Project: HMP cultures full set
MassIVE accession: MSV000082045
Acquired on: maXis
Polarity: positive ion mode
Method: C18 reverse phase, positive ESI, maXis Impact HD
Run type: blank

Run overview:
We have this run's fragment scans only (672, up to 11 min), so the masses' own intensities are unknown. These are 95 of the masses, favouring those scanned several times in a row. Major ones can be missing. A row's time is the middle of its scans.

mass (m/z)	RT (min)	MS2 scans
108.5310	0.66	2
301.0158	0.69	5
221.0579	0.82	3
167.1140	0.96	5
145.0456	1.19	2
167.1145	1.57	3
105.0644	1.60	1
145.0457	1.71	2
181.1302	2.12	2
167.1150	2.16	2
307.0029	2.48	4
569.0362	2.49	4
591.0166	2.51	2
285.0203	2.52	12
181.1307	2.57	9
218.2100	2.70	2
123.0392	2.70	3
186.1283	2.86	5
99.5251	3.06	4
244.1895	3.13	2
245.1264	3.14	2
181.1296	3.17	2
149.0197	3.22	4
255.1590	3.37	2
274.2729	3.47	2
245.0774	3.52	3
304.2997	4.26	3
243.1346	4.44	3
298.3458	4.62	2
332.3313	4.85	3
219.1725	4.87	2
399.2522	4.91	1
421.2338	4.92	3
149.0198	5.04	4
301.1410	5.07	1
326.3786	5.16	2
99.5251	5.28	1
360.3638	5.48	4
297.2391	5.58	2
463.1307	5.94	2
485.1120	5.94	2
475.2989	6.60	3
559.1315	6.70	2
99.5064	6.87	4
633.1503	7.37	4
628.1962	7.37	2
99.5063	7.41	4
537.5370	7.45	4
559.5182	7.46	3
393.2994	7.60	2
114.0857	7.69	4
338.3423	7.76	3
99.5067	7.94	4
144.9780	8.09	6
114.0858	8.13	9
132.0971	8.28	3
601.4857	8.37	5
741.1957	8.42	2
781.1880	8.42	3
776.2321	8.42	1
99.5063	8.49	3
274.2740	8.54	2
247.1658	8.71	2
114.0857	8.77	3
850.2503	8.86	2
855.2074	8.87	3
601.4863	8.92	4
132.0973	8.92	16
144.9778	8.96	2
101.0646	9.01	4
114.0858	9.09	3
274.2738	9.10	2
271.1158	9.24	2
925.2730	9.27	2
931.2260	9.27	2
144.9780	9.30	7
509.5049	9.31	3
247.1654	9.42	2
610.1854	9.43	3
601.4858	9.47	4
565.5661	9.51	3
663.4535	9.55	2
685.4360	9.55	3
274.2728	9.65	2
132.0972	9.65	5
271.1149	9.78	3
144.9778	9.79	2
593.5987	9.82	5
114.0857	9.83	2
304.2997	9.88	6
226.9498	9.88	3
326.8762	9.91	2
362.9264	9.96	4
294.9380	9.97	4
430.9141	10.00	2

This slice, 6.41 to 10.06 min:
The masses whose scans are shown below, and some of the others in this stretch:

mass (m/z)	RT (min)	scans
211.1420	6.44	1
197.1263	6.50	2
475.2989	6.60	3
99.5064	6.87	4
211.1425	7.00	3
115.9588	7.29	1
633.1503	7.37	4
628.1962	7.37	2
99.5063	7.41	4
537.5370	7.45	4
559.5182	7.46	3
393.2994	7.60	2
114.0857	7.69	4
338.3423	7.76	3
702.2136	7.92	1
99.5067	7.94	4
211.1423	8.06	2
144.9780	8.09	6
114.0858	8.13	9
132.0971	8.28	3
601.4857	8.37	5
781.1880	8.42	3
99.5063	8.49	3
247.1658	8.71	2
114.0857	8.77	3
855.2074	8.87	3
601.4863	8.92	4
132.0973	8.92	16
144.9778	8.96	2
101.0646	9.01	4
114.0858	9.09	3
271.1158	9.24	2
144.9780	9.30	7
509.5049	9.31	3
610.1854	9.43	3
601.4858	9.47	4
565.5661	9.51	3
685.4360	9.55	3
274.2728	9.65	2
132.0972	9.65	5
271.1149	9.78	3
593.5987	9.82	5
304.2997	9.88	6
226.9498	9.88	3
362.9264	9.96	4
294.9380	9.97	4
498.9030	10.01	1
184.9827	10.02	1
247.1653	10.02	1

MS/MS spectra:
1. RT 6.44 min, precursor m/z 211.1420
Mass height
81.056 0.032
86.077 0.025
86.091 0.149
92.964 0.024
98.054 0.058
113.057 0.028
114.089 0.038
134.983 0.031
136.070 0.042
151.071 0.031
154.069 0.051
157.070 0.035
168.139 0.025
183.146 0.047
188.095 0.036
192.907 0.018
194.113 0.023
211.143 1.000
Losses from the precursor: CO to 183.146.

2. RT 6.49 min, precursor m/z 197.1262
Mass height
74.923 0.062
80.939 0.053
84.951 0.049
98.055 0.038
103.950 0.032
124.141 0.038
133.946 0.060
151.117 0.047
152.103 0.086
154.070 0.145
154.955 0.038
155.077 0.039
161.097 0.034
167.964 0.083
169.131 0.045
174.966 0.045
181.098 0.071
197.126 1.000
Losses from the precursor: CO to 169.131, CH3NO to 152.103.

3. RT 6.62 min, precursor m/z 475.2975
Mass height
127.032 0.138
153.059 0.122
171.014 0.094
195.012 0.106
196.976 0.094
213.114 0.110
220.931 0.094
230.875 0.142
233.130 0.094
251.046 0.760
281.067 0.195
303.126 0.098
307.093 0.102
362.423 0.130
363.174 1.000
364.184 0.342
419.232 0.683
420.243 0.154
Best ion formula, uncertain: C28H44O4P+. (p = 0.60).
Peak assignments:
  251.046 = C12H12O4P+
  363.174 = C20H28O4P+
  419.232 = C24H36O4P+ (C4H8 lost)
  420.243 = C24H37O4P+•
Ranked candidates for C28H43O4P [M+H]+:
  0.38 CC(C)(C)CC(C)(C)c1ccc(OP(=O)(O)Oc2ccc(C(C)(C)CC(C)(C)C)cc2)cc1
  0.05 bis(4-octylphenyl) hydrogen phosphate, CCCCCCCCc1ccc(OP(=O)(O)Oc2ccc(CCCCCCCC)cc2)cc1
  0.04 bis(2,4-ditert-butylphenyl) hydrogen phosphate, CC(C)(C)c1ccc(OP(=O)(O)Oc2ccc(C(C)(C)C)cc2C(C)(C)C)c(C(C)(C)C)c1
  0.53 something else

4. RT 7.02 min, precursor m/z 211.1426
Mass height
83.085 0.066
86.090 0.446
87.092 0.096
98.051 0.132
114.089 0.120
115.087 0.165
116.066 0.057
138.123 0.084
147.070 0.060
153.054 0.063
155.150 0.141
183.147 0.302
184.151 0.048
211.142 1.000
The ion is C11H19N2O2+. A better scan would help confirm this.

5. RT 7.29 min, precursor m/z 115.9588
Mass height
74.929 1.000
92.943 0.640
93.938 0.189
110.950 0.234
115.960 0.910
Likely inorganic or metal-containing ion. (p = 0.80)

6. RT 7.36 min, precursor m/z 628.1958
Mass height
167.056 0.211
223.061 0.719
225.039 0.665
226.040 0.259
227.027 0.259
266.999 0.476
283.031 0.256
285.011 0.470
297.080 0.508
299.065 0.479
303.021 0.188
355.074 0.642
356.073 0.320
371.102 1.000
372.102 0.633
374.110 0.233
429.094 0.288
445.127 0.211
Likely siloxane background ion. A better scan would help confirm this. (p = 0.93)

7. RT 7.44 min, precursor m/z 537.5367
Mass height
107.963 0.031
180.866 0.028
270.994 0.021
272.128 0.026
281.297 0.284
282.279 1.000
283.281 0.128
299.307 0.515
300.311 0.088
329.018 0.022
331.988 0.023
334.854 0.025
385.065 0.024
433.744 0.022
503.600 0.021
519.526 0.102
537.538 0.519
[M+H]+ of C34H68N2O2; a weak lead is N-[2-(hexadecanoylamino)ethyl]hexadecanamide, CCCCCCCCCCCCCCCC(=O)NCCNC(=O)CCCCCCCCCCCCCCC or something close to it. (p = 0.63). Class: Fatty Acyls. A better scan would help confirm this.
Peak assignments:
  282.279 = C18H36NO+
  299.307 = C18H39N2O+
  519.526 = C34H67N2O+ (H2O lost)
  537.538 = C34H69N2O2+ precursor

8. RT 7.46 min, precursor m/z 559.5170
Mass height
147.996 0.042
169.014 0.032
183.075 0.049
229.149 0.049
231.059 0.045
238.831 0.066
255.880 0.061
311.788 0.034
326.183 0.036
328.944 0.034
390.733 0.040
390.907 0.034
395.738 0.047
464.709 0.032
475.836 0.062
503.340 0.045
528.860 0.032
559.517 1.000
Elutes with scan 7, and together they fit one molecule, C34H68N2O2, as [M+H]+ there and [M+Na]+ here. That would make the ion C34H68N2NaO2+.

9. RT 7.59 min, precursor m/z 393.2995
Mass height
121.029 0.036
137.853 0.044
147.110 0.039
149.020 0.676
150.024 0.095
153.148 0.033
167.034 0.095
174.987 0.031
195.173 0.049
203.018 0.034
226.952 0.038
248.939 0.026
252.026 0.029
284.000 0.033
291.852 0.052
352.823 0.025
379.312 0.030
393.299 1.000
[M+Na]+ of C22H42O4; a weak lead is Di(2-ethylhexyl) adipate, CCCCC(CC)COC(=O)CCCCC(=O)OCC(CC)CCCC or something close to it. A better scan would help confirm this. (p = 0.54).
Ranked candidates for C22H42O4 [M+Na]+:
  0.27 Di(2-ethylhexyl) adipate, CCCCC(CC)COC(=O)CCCCC(=O)OCC(CC)CCCC
  0.73 something else

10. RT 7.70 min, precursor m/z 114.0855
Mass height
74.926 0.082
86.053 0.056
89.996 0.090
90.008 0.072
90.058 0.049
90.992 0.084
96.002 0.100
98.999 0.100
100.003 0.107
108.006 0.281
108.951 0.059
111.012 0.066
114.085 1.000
Losses from the precursor: C2H4 to 86.053.

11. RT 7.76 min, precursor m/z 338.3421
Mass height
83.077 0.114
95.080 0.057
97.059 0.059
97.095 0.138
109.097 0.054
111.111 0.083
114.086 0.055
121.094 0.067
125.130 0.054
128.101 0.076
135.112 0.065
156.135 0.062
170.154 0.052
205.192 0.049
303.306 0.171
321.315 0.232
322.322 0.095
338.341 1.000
Tentatively the lipid FA 22:1 amide (C22H43NO, [M+H]+).

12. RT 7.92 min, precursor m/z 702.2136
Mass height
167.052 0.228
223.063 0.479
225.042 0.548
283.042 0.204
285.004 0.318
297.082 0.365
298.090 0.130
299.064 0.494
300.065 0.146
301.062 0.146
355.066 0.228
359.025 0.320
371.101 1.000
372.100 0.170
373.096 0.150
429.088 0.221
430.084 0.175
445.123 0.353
Likely siloxane background ion. (p = 0.95)

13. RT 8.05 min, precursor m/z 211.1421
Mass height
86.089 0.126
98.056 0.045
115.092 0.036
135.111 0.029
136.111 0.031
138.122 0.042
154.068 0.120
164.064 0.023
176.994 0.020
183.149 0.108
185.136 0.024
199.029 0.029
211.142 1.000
The ion is C11H19N2O2+. A better scan would help confirm this.

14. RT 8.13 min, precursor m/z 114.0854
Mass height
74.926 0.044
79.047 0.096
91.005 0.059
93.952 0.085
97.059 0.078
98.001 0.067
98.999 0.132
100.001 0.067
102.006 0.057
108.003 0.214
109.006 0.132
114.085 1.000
Losses from the precursor: NH3 to 97.059, H2O + NH3 to 79.047.

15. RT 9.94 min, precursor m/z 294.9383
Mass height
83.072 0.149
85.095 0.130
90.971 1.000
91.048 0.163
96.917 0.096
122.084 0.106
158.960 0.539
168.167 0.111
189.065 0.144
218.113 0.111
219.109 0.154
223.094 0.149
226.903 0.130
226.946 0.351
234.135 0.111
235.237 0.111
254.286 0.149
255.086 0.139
Best ion formula, uncertain: C6H8NaO6S3+. This ion alone may not settle the call. Some main peaks are unassigned, so the spectrum may be mixed.

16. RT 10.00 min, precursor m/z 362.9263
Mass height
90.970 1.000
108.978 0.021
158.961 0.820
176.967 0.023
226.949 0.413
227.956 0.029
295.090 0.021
Likely salt cluster ion. A better scan would help confirm this. (p = 0.77)

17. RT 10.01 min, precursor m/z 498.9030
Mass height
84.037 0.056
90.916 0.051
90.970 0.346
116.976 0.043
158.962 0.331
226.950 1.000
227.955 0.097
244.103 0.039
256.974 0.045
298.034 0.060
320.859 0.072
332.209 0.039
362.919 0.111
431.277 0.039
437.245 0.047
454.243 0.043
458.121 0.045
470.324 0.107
Likely salt cluster ion. (p = 0.80)

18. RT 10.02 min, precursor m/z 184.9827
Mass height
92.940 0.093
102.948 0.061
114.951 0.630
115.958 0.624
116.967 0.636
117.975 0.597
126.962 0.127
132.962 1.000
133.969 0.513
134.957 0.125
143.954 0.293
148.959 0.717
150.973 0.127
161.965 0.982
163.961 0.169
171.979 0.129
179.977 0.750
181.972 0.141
Likely inorganic or metal-containing ion. (p = 0.80)

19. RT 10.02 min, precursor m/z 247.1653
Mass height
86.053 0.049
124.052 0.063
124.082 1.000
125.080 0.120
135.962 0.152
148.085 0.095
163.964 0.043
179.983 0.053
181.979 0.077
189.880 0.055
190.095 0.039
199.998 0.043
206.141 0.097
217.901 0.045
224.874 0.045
The ion is C12H19N6+. A better scan would help confirm this. Some main peaks are unassigned, so the spectrum may be mixed.

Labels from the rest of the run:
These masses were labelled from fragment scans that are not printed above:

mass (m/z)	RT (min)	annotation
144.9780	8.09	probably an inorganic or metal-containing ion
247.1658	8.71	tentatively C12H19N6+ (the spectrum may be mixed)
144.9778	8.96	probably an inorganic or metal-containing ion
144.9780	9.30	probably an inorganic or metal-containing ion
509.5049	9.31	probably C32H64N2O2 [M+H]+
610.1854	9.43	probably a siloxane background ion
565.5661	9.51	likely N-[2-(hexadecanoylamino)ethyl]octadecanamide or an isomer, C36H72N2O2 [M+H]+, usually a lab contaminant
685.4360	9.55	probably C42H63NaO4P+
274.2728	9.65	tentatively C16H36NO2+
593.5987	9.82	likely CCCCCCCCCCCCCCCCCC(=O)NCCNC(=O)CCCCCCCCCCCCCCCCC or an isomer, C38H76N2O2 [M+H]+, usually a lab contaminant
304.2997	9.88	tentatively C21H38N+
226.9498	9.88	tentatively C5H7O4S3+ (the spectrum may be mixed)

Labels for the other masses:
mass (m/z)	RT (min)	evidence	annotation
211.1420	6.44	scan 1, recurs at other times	unknown (perhaps background, or a peak's tail)
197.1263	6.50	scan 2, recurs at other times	unknown (perhaps background, or a peak's tail)
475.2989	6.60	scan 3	tentatively C28H44O4P+
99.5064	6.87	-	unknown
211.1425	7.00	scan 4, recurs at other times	probably C11H19N2O2+ (perhaps background, or a peak's tail)
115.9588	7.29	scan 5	probably an inorganic or metal-containing ion
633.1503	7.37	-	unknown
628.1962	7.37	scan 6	probably a siloxane background ion
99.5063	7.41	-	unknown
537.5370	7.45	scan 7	tentatively N-[2-(hexadecanoylamino)ethyl]hexadecanamide or an isomer, C34H68N2O2 [M+H]+, usually a lab contaminant
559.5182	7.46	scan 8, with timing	probably [M+Na]+ of the molecule that gives 537.5370 (tentatively N-[2-(hexadecanoylamino)ethyl]hexadecanamide or an isomer), usually a lab contaminant
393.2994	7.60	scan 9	tentatively Di(2-ethylhexyl) adipate or an isomer, C22H42O4 [M+Na]+, usually a lab contaminant
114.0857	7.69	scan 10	unknown
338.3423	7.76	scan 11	tentatively FA 22:1 amide, C22H43NO [M+H]+, usually a lab contaminant
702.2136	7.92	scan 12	probably a siloxane background ion
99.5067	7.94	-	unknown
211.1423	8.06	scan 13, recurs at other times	probably C11H19N2O2+ (perhaps background, or a peak's tail)
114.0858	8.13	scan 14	unknown
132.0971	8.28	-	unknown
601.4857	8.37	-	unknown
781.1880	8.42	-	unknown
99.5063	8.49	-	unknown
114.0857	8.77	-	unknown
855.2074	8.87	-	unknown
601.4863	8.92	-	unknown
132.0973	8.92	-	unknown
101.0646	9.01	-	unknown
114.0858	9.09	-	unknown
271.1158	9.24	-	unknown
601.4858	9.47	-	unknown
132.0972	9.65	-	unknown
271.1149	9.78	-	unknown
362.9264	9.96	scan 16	probably a salt cluster ion
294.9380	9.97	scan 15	tentatively C6H8NaO6S3+ (the spectrum may be mixed)
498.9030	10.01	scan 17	probably a salt cluster ion
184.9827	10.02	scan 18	probably an inorganic or metal-containing ion
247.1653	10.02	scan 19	probably C12H19N6+ (the spectrum may be mixed)

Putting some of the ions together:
- At 7.45 min, 2 masses probably come from one molecule, tentatively N-[2-(hexadecanoylamino)ethyl]hexadecanamide or an isomer (C34H68N2O2), usually a lab contaminant: 537.5370 [M+H]+ and 559.5182 [M+Na]+.